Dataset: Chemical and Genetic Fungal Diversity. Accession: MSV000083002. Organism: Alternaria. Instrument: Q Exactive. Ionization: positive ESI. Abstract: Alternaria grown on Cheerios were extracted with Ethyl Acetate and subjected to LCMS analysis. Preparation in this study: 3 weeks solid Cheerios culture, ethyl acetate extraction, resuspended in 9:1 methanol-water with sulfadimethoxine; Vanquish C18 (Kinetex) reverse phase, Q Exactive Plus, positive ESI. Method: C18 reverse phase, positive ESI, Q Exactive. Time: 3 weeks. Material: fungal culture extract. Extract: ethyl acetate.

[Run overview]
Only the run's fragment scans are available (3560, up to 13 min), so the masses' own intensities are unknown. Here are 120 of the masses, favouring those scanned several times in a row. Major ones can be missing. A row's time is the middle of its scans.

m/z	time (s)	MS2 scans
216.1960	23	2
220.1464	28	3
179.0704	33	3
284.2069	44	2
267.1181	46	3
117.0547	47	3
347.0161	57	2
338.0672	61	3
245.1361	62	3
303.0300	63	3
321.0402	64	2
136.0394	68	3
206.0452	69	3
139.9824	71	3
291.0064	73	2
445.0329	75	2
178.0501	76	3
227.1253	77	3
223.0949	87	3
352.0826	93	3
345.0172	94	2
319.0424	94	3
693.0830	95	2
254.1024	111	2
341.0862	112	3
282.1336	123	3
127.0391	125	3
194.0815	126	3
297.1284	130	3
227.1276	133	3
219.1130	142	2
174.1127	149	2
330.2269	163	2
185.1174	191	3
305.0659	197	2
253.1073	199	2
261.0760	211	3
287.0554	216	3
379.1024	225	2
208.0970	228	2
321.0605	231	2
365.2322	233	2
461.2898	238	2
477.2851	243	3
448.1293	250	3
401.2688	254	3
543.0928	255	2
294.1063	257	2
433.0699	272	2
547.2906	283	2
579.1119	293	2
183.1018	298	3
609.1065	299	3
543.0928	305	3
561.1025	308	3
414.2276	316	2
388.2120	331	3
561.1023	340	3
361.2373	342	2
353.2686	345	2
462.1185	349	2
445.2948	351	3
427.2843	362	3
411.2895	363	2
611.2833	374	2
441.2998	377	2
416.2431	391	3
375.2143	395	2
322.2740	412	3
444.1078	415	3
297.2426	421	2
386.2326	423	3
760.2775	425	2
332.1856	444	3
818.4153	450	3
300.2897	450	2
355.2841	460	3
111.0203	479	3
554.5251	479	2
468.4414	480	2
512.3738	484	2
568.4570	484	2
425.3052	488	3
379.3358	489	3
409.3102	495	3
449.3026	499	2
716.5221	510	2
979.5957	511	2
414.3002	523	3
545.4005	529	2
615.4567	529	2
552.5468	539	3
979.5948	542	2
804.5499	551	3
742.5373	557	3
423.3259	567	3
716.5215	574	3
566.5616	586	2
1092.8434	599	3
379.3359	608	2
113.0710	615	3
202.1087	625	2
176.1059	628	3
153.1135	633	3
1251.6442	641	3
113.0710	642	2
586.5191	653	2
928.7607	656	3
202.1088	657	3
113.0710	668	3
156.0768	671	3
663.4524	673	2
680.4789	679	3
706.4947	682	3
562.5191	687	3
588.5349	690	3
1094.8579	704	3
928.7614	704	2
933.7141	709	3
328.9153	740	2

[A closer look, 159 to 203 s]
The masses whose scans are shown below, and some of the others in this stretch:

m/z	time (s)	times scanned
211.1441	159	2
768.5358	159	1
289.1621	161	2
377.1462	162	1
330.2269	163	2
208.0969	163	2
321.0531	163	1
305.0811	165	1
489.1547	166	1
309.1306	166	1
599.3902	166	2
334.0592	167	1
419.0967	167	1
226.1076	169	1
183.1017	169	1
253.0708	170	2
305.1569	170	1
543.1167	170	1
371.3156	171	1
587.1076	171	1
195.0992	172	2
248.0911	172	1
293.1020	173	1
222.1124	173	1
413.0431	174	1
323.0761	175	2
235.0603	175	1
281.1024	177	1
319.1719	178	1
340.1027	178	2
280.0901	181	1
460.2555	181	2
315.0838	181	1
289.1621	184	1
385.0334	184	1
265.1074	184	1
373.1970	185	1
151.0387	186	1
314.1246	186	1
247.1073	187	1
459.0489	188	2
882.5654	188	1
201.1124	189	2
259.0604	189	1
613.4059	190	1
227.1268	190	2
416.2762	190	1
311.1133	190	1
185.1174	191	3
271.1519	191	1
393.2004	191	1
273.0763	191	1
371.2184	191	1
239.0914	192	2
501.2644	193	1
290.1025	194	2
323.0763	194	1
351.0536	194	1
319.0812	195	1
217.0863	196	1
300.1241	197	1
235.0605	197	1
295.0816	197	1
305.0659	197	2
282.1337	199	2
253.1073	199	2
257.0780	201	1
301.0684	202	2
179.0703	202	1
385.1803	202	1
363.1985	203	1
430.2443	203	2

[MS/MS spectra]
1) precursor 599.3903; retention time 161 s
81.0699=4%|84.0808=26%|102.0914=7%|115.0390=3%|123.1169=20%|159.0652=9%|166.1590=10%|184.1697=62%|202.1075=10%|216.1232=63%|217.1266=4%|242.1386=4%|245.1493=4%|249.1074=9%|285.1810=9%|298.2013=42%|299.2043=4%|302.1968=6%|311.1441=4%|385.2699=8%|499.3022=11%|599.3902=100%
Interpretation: Best ion formula, uncertain: C31H55N2O9+. (p = 0.67).
Fragment ions:
  81.0699: C6H9+
  84.0808: C5H10N+
  102.0914: C5H12NO+
  115.0390: C5H7O3+
  123.1169: C9H15+
  159.0652: C7H11O4+
  166.1590: C11H20N+
  184.1697: C11H22NO+
  202.1075: C9H16NO4+
  216.1232: C10H18NO4+
  242.1386: C12H20NO4+
  245.1493: C11H21N2O4+
  249.1074: C9H17N2O6+
  285.1810: C14H25N2O4+
  298.2013: C16H28NO4+
  302.1968: C15H28NO5+
  385.2699: C20H37N2O5+
  499.3022: C25H43N2O8+
  599.3902: precursor

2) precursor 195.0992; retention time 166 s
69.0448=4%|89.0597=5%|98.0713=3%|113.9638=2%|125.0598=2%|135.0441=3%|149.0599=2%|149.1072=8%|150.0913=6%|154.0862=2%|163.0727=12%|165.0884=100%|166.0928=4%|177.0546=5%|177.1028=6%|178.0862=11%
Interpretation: Best ion formula, uncertain: C9H16NaO3+. This spectrum alone may not be enough to confirm it. (p = 0.72).
Fragment ions:
  89.0597: C4H9O2+
  163.0727: C8H12NaO2+ (CH4O lost)
  165.0884: C8H14NaO2+ (CH2O lost)

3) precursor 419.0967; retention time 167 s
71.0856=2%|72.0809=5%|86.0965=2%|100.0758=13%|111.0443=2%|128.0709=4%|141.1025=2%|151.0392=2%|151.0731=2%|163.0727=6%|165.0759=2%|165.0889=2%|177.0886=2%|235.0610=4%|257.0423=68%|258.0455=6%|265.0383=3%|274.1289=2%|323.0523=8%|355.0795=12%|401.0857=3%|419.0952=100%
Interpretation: Best ion formula, uncertain: C18H20NaO10+. (p = 0.51).
Fragment ions:
  163.0727: C8H12NaO2+
  235.0610: C12H11O5+
  257.0423: C12H10NaO5+
  355.0795: C17H16NaO7+ (CH2O2 + H2O lost)
  419.0952: precursor

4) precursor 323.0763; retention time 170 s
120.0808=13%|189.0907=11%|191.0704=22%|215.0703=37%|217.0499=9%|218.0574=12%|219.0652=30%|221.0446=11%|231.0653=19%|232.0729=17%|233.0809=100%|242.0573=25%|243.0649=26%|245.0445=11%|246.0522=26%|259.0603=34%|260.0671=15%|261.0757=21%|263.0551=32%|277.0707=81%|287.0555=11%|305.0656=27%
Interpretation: The ion is best explained as C15H15O8+.
Fragment ions:
  189.0907: C12H13O2+
  191.0704: C11H11O3+
  215.0703: C13H11O3+
  217.0499: C12H9O4+
  218.0574: C12H10O4+•
  219.0652: C12H11O4+
  221.0446: C11H9O5+
  231.0653: C13H11O4+ (C2H4O4 lost)
  232.0729: C13H12O4+•
  233.0809: C13H13O4+ (C2H2O4 lost)
  242.0573: C14H10O4+•
  243.0649: C14H11O4+ (CH4O4 lost)
  245.0445: C13H9O5+ (C2H6O3 lost)
  246.0522: C13H10O5+•
  259.0603: C14H11O5+ (CH2O2 + H2O lost)
  260.0671: C14H12O5+•
  261.0757: C14H13O5+ (CH2O3 lost)
  263.0551: C13H11O6+ (C2H4O2 lost)
  277.0707: C14H13O6+ (CH2O2 lost)
  287.0555: C15H11O6+ (2 H2O lost)
  305.0656: C15H13O7+ (H2O lost)

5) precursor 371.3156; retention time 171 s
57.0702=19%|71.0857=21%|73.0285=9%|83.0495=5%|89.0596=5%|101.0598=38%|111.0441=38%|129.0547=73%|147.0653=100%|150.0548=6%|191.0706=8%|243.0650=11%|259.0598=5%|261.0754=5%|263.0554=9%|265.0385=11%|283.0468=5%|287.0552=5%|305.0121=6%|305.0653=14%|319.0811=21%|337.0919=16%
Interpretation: [M+H]+ of C22H42O4. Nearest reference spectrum Di(2-ethylhexyl) adipate, CCCCC(CC)COC(=O)CCCCC(=O)OCC(CC)CCCC; the fit is partial, so an isomer is as likely.
Fragment ions:
  57.0702: C4H9+
  71.0857: C5H11+
  101.0598: C5H9O2+
  111.0441: C6H7O2+
  129.0547: C6H9O3+
  147.0653: C6H11O4+

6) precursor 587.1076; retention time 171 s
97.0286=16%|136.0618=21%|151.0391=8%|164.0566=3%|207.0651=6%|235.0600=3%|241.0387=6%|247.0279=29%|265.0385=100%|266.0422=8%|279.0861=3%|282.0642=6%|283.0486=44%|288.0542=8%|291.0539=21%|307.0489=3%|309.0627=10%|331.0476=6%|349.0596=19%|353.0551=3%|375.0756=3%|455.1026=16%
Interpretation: Small ions: 136.0618 C5H6N5+, 97.0286 C5H5O2+. Commonly read as 136.0618 (protonated adenine), though other structures fit. Ranked ion formulas (unconfirmed): C25H23N4O11S+ 0.11. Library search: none.

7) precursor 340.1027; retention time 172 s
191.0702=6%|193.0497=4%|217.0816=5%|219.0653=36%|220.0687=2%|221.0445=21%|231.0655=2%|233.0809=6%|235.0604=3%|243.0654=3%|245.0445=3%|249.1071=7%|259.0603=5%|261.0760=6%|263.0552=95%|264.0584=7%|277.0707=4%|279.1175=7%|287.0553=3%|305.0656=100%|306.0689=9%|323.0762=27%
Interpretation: C15H18NO8+; most likely C15H14O8 as [M+NH4]+. No structure assigned. (p = 0.99).
Fragment ions:
  191.0702: C11H11O3+
  193.0497: C10H9O4+
  219.0653: C12H11O4+
  221.0445: C11H9O5+
  233.0809: C13H13O4+
  259.0603: C14H11O5+
  261.0760: C14H13O5+ (CH5NO3 lost)
  263.0552: C13H11O6+ (C2H7NO2 lost)
  305.0656: C15H13O7+ (H2O + NH3 lost)
  323.0762: C15H15O8+ (NH3 lost)

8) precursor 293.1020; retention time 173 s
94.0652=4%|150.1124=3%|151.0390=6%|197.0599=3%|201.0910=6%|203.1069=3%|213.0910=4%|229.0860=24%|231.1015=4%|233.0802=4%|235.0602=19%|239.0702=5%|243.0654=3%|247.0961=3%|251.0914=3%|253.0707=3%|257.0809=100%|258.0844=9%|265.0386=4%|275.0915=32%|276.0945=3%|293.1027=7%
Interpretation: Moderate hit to Altenuene, COc1cc(O)c2c(c1)C1=CC(O)C(O)CC1(C)OC2=O; C15H16O6 as [M+H]+. The formula is firmer than the structure. Class: Organoheterocyclic compounds > Benzopyrans.
Fragment ions:
  197.0599: C13H9O2+
  201.0910: C13H13O2+ (C2H4O4 lost)
  203.1069: C13H15O2+ (C2H2O4 lost)
  213.0910: C14H13O2+ (CH4O4 lost)
  229.0860: C14H13O3+ (CH2O2 + H2O lost)
  231.1015: C14H15O3+ (CH2O3 lost)
  239.0702: C15H11O3+ (3 H2O lost)
  247.0961: C14H15O4+ (CH2O2 lost)
  257.0809: C15H13O4+ (2 H2O lost)
  275.0915: C15H15O5+ (H2O lost)
  293.1027: precursor

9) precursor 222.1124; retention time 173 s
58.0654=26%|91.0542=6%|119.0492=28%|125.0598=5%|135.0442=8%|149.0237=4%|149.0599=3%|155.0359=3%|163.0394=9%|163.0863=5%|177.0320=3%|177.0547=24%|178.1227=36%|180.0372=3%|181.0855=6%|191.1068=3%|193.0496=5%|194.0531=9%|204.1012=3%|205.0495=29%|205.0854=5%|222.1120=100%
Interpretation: The ion is C12H16NO3+. (p = 0.99).
Fragment ions:
  58.0654: C3H8N+
  91.0542: C7H7+
  119.0492: C8H7O+
  125.0598: C7H9O2+ (C5H7NO lost)
  135.0442: C8H7O2+ (C4H9NO lost)
  149.0237: C8H5O3+ (C4H11N lost)
  149.0599: C9H9O2+ (C3H7NO lost)
  163.0394: C9H7O3+ (C3H9N lost)
  177.0547: C10H9O3+ (C2H7N lost)
  178.1227: C11H16NO+ (CO2 lost)
  181.0855: C10H13O3+ (C2H3N lost)
  204.1012: C12H14NO2+ (H2O lost)
  205.0854: C12H13O3+ (NH3 lost)
  222.1120: precursor

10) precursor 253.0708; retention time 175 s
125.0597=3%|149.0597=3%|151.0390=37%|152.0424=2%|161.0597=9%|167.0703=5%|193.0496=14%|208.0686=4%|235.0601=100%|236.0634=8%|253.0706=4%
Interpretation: C12H13O6+; most likely C12H12O6 as [M+H]+. No structure assigned. (p = 0.99).
Ranked candidates for C12H12O6 [M+H]+:
  Cc1cc(O)cc2c1C(=O)CC(O)(CC(=O)O)O2 (in silico) 10%
  5-(2,4-dihydroxy-6-methylphenyl)-3,5-dioxopentanoic acid, Cc1cc(O)cc(O)c1C(=O)CC(=O)CC(=O)O 6%
  CC1(O)CC(=O)c2c(CC(=O)O)cc(O)cc2O1 (in silico) 6%
  something else 78%
Fragment ions:
  151.0390: C8H7O3+
  161.0597: C10H9O2+ (C2H4O4 lost)
  167.0703: C9H11O3+ (C3H2O3 lost)
  193.0496: C10H9O4+ (C2H4O2 lost)
  235.0601: C12H11O5+ (H2O lost)
  253.0706: precursor

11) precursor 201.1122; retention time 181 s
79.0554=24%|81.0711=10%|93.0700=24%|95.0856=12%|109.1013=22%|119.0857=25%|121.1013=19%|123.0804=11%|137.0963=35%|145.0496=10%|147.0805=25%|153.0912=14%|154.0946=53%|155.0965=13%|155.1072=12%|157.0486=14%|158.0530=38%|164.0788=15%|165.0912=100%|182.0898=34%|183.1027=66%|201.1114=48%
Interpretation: C10H17O4+; most likely C10H16O4 as [M+H]+. No structure assigned. (p = 0.94).
Fragment ions:
  93.0700: C7H9+
  95.0856: C7H11+
  109.1013: C8H13+ (C2H4O4 lost)
  119.0857: C9H11+
  121.1013: C9H13+ (CH4O4 lost)
  123.0804: C8H11O+ (C2H6O3 lost)
  137.0963: C9H13O+ (CH2O2 + H2O lost)
  145.0496: C6H9O4+ (C4H8 lost)
  147.0805: C10H11O+ (3 H2O lost)
  153.0912: C9H13O2+ (CH4O2 lost)
  155.1072: C9H15O2+ (CH2O2 lost)
  157.0486: C7H9O4+ (C3H8 lost)
  165.0912: C10H13O2+ (2 H2O lost)
  183.1027: C10H15O3+ (H2O lost)
  201.1114: precursor

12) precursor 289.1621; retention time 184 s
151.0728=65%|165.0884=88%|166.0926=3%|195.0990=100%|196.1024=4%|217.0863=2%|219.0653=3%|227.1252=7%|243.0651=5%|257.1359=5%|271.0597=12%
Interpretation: C10H21N6O4+; most likely C10H20N6O4 as [M+H]+. No structure assigned. (p = 0.75). Class: Organooxygen compounds. A better scan would help confirm this.
Ranked candidates for C10H20N6O4 [M+H]+:
  COCNc1nc(NCOC)nc(N(CO)COC)n1 24%
  COCN(CO)c1nc(N)nc(N(COC)COC)n1 16%
  something else 60%
Fragment ions:
  195.0990: C7H11N6O+
  227.1252: C8H15N6O2+ (C2H6O2 lost)
  257.1359: C9H17N6O3+ (CH4O lost)

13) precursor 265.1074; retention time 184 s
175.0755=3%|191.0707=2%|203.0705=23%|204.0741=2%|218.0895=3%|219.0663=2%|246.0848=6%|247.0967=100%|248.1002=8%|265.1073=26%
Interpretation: Level 3: related to the [M+H]+ ion of Dihydrocitrinone, Cc1c(O)c(C(=O)O)c(O)c2c1C(C)C(C)OC2=O, with +CH2 -O (-1.9793 Da). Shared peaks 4, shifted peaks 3. Formula C14H16O5, [M+H]+. The link is tentative.
Fragment ions:
  175.0755: C11H11O2+ (C3H6O3 lost)
  203.0705: C12H11O3+ (C2H6O2 lost)
  247.0967: C14H15O4+ (H2O lost)
  265.1073: precursor

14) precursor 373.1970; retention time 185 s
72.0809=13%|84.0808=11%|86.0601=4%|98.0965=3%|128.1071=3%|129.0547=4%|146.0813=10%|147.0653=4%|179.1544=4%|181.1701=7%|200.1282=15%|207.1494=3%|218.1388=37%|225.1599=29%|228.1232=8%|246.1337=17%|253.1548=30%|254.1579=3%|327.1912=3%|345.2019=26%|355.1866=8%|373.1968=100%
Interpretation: C17H29N2O7+; most likely C17H28N2O7 as [M+H]+. No structure assigned. (p = 0.85).
Fragment ions:
  72.0809: C4H10N+
  84.0808: C5H10N+
  86.0601: C4H8NO+
  98.0965: C6H12N+
  128.1071: C7H14NO+
  129.0547: C6H9O3+
  146.0813: C6H12NO3+
  147.0653: C6H11O4+
  179.1544: C11H19N2+
  181.1701: C11H21N2+
  200.1282: C10H18NO3+
  207.1494: C12H19N2O+
  218.1388: C10H20NO4+
  225.1599: C12H21N2O2+
  228.1232: C11H18NO4+
  246.1337: C11H20NO5+
  253.1548: C13H21N2O3+
  327.1912: C16H27N2O5+ (CH2O2 lost)
  345.2019: C16H29N2O6+ (CO lost)
  355.1866: C17H27N2O6+ (H2O lost)
  373.1968: precursor

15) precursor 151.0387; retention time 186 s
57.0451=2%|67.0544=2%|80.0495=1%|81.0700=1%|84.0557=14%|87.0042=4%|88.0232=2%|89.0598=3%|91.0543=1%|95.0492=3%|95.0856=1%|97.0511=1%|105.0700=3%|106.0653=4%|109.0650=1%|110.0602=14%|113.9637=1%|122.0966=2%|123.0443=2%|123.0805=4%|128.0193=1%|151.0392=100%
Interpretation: Best ion formula, uncertain: C8H7O3+. A better scan would help confirm this.

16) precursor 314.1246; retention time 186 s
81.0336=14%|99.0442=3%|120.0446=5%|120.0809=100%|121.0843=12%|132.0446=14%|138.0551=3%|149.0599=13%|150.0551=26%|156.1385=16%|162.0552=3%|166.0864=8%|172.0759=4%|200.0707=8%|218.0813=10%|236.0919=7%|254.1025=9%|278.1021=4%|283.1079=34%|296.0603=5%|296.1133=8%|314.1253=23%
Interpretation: C14H20NO7+; most likely C14H19NO7 as [M+H]+. No structure assigned. (p = 0.78).
Ranked candidates for C14H19NO7 [M+H]+:
  O=C(O)C(Cc1ccccc1)NC(=O)C(O)C(O)C(O)CO (in silico) 18%
  something else 82%
Fragment ions:
  81.0336: C5H5O+
  120.0446: C7H6NO+
  120.0809: C8H10N+
  132.0446: C8H6NO+
  149.0599: C9H9O2+
  150.0551: C8H8NO2+
  166.0864: C9H12NO2+
  172.0759: C11H10NO+
  200.0707: C12H10NO2+
  218.0813: C12H12NO3+
  236.0919: C12H14NO4+ (C2H6O3 lost)
  254.1025: C12H16NO5+ (C2H4O2 lost)
  278.1021: C14H16NO5+ (2 H2O lost)
  296.1133: C14H18NO6+ (H2O lost)
  314.1253: precursor

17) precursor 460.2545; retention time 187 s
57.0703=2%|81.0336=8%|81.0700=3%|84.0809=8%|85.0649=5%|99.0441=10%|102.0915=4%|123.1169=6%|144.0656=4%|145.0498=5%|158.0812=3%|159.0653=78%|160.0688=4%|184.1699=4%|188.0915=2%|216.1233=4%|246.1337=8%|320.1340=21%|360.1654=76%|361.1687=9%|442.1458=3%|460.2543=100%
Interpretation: C22H38NO9+; most likely C22H37NO9 as [M+H]+. No structure assigned. (p = 0.79).
Ranked candidates for C22H37NO9 [M+H]+:
  COC(=O)CCC(=O)OCCOC(=O)CCC(=O)OCCN1C(C)(C)CC(O)CC1(C)C (in silico) 18%
  something else 82%
Fragment ions:
  81.0336: C5H5O+
  84.0809: C5H10N+
  85.0649: C5H9O+
  99.0441: C5H7O2+
  102.0915: C5H12NO+
  123.1169: C9H15+
  144.0656: C6H10NO3+
  145.0498: C6H9O4+
  159.0653: C7H11O4+
  184.1699: C11H22NO+
  216.1233: C10H18NO4+
  246.1337: C11H20NO5+
  320.1340: C13H22NO8+
  360.1654: C16H26NO8+
  460.2543: precursor

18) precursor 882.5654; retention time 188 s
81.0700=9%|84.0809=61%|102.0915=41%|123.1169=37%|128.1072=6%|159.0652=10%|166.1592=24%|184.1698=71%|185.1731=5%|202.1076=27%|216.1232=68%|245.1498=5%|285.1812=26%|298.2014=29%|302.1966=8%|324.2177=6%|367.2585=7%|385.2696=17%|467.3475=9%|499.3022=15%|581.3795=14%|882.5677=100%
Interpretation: Small ions: 166.1592 C11H20N+, 159.0652 C7H11O4+, 128.1072 C7H14NO+, 123.1169 C9H15+, 102.0915 C5H12NO+, 84.0809 C5H10N+, 81.0700 C6H9+. Commonly read as 84.0809 (lysine or pipecolate immonium), though other structures fit. Formula: undetermined. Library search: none.

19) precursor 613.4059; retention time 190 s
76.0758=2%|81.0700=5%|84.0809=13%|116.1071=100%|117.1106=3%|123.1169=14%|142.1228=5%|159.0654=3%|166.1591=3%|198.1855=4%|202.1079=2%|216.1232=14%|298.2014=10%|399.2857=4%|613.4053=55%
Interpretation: C32H57N2O9+; most likely C32H56N2O9 as [M+H]+. No structure assigned. (p = 0.78).
Fragment ions:
  81.0700: C6H9+
  84.0809: C5H10N+
  116.1071: C6H14NO+
  123.1169: C9H15+
  142.1228: C8H16NO+
  216.1232: C10H18NO4+
  298.2014: C16H28NO4+
  613.4053: precursor

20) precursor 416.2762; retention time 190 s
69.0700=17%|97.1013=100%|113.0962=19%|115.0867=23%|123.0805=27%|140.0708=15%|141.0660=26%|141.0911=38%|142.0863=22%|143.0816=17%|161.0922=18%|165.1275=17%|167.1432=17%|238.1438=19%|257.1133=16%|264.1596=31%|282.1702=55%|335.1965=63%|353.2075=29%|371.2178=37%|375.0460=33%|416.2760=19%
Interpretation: Neutral losses: C2H7N to 371.2178. Small ions: 167.1432 C11H19O+, 165.1275 C11H17O+, 161.0922 C6H13N2O3+, 143.0816 C6H11N2O2+, 142.0863 C7H12NO2+, 141.0911 C8H13O2+, 141.0660 C6H9N2O2+, 140.0708 C7H10NO2+, 123.0805 C8H11O+, 115.0867 C5H11N2O+, 113.0962 C7H13O+, 97.1013 C7H13+, 69.0700 C5H9+. Formula: undetermined. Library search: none.

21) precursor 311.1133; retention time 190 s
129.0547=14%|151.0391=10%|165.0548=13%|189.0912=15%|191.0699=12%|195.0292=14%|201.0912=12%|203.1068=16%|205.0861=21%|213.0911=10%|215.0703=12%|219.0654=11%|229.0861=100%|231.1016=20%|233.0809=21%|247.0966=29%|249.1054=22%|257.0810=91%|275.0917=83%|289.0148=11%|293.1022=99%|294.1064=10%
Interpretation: Neutral losses: H2O to 293.1022, 2 H2O to 275.0917, 3 H2O to 257.0810, CH2O2 + H2O to 247.0966. Ranked ion formulas (unconfirmed): C15H19O7+ 0.88. Assuming C15H19O7+: assigned product ions: 293.1022 C15H17O6+, 275.0917 C15H15O5+, 257.0810 C15H13O4+, 247.0966 C14H15O4+, 233.0809 C13H13O4+, 231.1016 C14H15O3+, 229.0861 C14H13O3+, 219.0654 C12H11O4+, 215.0703 C13H11O3+, 213.0911 C14H13O2+, 205.0861 C12H13O3+, 203.1068 C13H15O2+, 201.0912 C13H13O2+, 195.0292 C9H7O5+, 191.0699 C11H11O3+, 189.0912 C12H13O2+, 165.0548 C9H9O3+, 151.0391 C8H7O3+, 129.0547 C6H9O3+. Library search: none. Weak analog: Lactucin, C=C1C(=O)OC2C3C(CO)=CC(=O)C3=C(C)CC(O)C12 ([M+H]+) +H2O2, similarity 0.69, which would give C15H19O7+.

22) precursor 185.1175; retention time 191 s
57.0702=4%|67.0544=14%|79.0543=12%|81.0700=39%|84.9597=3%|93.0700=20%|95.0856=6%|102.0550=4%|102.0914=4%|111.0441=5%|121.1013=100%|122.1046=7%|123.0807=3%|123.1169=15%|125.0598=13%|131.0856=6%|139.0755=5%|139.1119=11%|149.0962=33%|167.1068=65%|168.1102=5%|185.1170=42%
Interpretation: C10H17O3+; most likely C10H16O3 as [M+H]+. No structure assigned. (p = 0.94).
Fragment ions:
  67.0544: C5H7+
  79.0543: C6H7+
  81.0700: C6H9+
  93.0700: C7H9+ (C3H8O3 lost)
  95.0856: C7H11+ (C3H6O3 lost)
  111.0441: C6H7O2+ (C4H10O lost)
  121.1013: C9H13+ (CH2O2 + H2O lost)
  123.1169: C9H15+ (CH2O3 lost)
  125.0598: C7H9O2+ (C3H8O lost)
  131.0856: C10H11+ (3 H2O lost)
  139.0755: C8H11O2+ (C2H6O lost)
  139.1119: C9H15O+ (CH2O2 lost)
  149.0962: C10H13O+ (2 H2O lost)
  167.1068: C10H15O2+ (H2O lost)
  185.1170: precursor

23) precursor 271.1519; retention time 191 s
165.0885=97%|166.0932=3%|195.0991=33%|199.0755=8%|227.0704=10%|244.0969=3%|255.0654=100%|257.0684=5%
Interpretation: Best ion formula, uncertain: C10H19N6O3+. Another ion of the same compound would help confirm this. (p = 0.74).
Fragment ions:
  165.0885: C6H9N6+
  195.0991: C7H11N6O+ (C3H8O2 lost)

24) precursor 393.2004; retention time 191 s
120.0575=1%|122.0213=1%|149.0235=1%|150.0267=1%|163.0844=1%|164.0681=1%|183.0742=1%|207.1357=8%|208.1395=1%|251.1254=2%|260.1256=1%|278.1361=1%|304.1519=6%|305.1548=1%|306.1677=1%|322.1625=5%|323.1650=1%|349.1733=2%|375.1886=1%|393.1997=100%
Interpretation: Best ion formula, uncertain: C18H30N2NaO6+. (p = 0.82).
Fragment ions:
  120.0575: C8H8O+•
  122.0213: C4H5NNaO2+
  149.0235: C8H5O3+
  163.0844: C7H12N2NaO+
  164.0681: C7H11NNaO2+
  183.0742: C6H12N2NaO3+
  207.1357: C11H20NaO2+
  251.1254: C12H20NaO4+
  260.1256: C13H19NNaO3+
  278.1361: C13H21NNaO4+
  304.1519: C15H23NNaO4+ (C3H7NO2 lost)
  306.1677: C15H25NNaO4+ (C3H5NO2 lost)
  322.1625: C15H25NNaO5+ (C3H5NO lost)
  349.1733: C16H26N2NaO5+ (C2H4O lost)
  375.1886: C18H28N2NaO5+ (H2O lost)
  393.1997: precursor

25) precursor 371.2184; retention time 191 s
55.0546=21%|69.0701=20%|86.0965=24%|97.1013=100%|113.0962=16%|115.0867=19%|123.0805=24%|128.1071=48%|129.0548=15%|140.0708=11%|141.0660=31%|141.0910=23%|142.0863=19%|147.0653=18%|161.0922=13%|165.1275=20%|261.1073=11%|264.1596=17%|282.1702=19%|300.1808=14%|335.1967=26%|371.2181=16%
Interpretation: Best ion formula, uncertain: C18H31N2O6+. Another ion of the same compound would help confirm this. (p = 0.82).
Fragment ions:
  55.0546: C4H7+
  69.0701: C5H9+
  86.0965: C5H12N+
  97.1013: C7H13+
  113.0962: C7H13O+
  115.0867: C5H11N2O+
  123.0805: C8H11O+
  128.1071: C7H14NO+
  129.0548: C6H9O3+
  140.0708: C7H10NO2+
  141.0660: C6H9N2O2+
  141.0910: C8H13O2+
  142.0863: C7H12NO2+
  147.0653: C6H11O4+
  161.0922: C6H13N2O3+
  165.1275: C11H17O+
  261.1073: C10H17N2O6+
  264.1596: C15H22NO3+
  282.1702: C15H24NO4+ (C3H7NO2 lost)
  300.1808: C15H26NO5+ (C3H5NO lost)
  335.1967: C18H27N2O4+ (2 H2O lost)
  371.2181: precursor

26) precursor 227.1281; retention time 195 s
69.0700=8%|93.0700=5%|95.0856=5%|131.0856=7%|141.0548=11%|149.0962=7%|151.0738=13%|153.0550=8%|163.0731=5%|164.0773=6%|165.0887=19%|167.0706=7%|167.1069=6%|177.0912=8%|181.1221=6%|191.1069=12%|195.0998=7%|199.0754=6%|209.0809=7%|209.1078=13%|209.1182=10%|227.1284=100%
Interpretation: Best ion formula, uncertain: C12H19O4+. (p = 0.83).
Fragment ions:
  69.0700: C5H9+
  93.0700: C7H9+
  95.0856: C7H11+
  131.0856: C10H11+
  141.0548: C7H9O3+ (C5H10O lost)
  149.0962: C10H13O+ (C2H6O3 lost)
  153.0550: C8H9O3+ (C4H10O lost)
  167.0706: C9H11O3+ (C3H8O lost)
  167.1069: C10H15O2+ (C2H4O2 lost)
  177.0912: C11H13O2+
  181.1221: C11H17O2+ (CH2O2 lost)
  191.1069: C12H15O2+ (2 H2O lost)
  209.1182: C12H17O3+ (H2O lost)
  227.1284: precursor

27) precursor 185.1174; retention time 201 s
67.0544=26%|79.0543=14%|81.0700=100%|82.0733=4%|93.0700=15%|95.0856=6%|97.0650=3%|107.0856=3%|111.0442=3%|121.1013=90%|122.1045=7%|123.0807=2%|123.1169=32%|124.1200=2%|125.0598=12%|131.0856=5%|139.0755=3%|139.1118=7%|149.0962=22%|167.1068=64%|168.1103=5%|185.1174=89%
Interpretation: C10H17O3+; most likely C10H16O3 as [M+H]+. No structure assigned. (p = 0.94).
Fragment ions:
  67.0544: C5H7+
  79.0543: C6H7+
  81.0700: C6H9+
  93.0700: C7H9+ (C3H8O3 lost)
  95.0856: C7H11+ (C3H6O3 lost)
  121.1013: C9H13+ (CH2O2 + H2O lost)
  123.1169: C9H15+ (CH2O3 lost)
  125.0598: C7H9O2+ (C3H8O lost)
  131.0856: C10H11+ (3 H2O lost)
  139.1118: C9H15O+ (CH2O2 lost)
  149.0962: C10H13O+ (2 H2O lost)
  167.1068: C10H15O2+ (H2O lost)
  185.1174: precursor

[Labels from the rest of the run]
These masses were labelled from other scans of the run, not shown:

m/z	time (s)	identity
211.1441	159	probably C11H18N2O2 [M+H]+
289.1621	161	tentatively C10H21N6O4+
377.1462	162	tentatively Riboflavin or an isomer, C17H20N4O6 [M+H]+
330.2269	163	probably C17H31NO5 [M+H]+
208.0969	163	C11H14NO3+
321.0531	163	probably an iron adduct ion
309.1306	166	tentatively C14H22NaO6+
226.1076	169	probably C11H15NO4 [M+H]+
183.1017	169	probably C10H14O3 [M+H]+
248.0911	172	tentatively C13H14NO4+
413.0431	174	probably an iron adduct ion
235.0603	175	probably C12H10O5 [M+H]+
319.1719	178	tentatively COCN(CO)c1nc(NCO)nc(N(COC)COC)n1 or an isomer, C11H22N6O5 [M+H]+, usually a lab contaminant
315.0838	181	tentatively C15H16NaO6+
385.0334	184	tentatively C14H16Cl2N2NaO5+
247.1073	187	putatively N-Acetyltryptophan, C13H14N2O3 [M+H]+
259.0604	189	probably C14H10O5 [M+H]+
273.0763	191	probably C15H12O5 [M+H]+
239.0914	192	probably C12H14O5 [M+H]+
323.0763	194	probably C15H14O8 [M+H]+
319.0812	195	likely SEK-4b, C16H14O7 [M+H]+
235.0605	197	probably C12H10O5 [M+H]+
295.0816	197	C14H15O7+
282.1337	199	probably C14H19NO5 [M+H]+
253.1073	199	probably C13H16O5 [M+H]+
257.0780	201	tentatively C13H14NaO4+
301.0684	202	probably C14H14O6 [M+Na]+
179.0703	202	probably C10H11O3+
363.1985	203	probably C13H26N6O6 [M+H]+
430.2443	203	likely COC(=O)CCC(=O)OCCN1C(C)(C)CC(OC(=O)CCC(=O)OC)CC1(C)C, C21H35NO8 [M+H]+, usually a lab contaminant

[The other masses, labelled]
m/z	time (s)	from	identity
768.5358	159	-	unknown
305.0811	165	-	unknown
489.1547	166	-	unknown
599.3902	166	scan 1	tentatively C31H55N2O9+
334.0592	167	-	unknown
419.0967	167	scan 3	tentatively C18H20NaO10+
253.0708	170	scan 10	probably C12H12O6 [M+H]+
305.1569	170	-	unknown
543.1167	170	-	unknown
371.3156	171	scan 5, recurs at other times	tentatively Di(2-ethylhexyl) adipate or an isomer, C22H42O4 [M+H]+, usually a lab contaminant (perhaps background, or a peak's tail)
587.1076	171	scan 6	unknown
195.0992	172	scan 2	tentatively C9H16NaO3+
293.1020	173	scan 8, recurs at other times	tentatively Altenuene or an isomer, C15H16O6 [M+H]+ (perhaps background, or a peak's tail)
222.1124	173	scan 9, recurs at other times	C12H16NO3+ (perhaps background, or a peak's tail)
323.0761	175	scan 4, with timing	probably [M+H]+ of the molecule that gives 340.1027 (C15H14O8)
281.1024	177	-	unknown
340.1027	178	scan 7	probably C15H14O8 [M+NH4]+
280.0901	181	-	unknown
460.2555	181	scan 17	probably C22H37NO9 [M+H]+
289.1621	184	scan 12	probably C10H20N6O4 [M+H]+
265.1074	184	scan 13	probably C14H16O5 [M+H]+
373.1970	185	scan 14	probably C17H28N2O7 [M+H]+
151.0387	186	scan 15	tentatively C8H7O3+
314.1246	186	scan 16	probably C14H19NO7 [M+H]+
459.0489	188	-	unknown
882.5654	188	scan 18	unknown
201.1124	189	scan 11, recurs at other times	probably C10H16O4 [M+H]+ (perhaps background, or a peak's tail)
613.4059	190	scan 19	probably C32H56N2O9 [M+H]+
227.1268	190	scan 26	tentatively C12H19O4+
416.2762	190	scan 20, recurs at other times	unknown (perhaps background, or a peak's tail)
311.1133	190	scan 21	unknown
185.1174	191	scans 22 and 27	probably C10H16O3 [M+H]+
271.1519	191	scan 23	tentatively C10H19N6O3+
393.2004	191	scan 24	tentatively C18H30N2NaO6+
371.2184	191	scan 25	tentatively C18H31N2O6+
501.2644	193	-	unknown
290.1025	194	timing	probably [M+NH4]+ of the molecule that gives 273.0763 (C15H12O5)
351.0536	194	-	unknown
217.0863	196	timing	probably [M+H-2H2O]+ of the molecule that gives 253.1073 (C13H16O5)
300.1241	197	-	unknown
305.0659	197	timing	probably [M+H-H2O]+ of the molecule that gives 323.0763 (C15H14O8)
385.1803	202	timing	probably [M+Na]+ of the molecule that gives 363.1985 (C13H26N6O6)

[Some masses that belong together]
- At 178 s, 2 masses probably come from one molecule, C15H14O8: 340.1027 [M+NH4]+ and 323.0761 [M+H]+.
- At 191 s, 2 masses probably come from one molecule, C15H12O5: 273.0763 [M+H]+ and 290.1025 [M+NH4]+.
- At 194 s, 2 masses probably come from one molecule, C15H14O8: 323.0763 [M+H]+ and 305.0659 [M+H-H2O]+.
- At 199 s, 2 masses probably come from one molecule, C13H16O5: 253.1073 [M+H]+ and 217.0863 [M+H-2H2O]+.
- At 203 s, 2 masses probably come from one molecule, C13H26N6O6: 363.1985 [M+H]+ and 385.1803 [M+Na]+.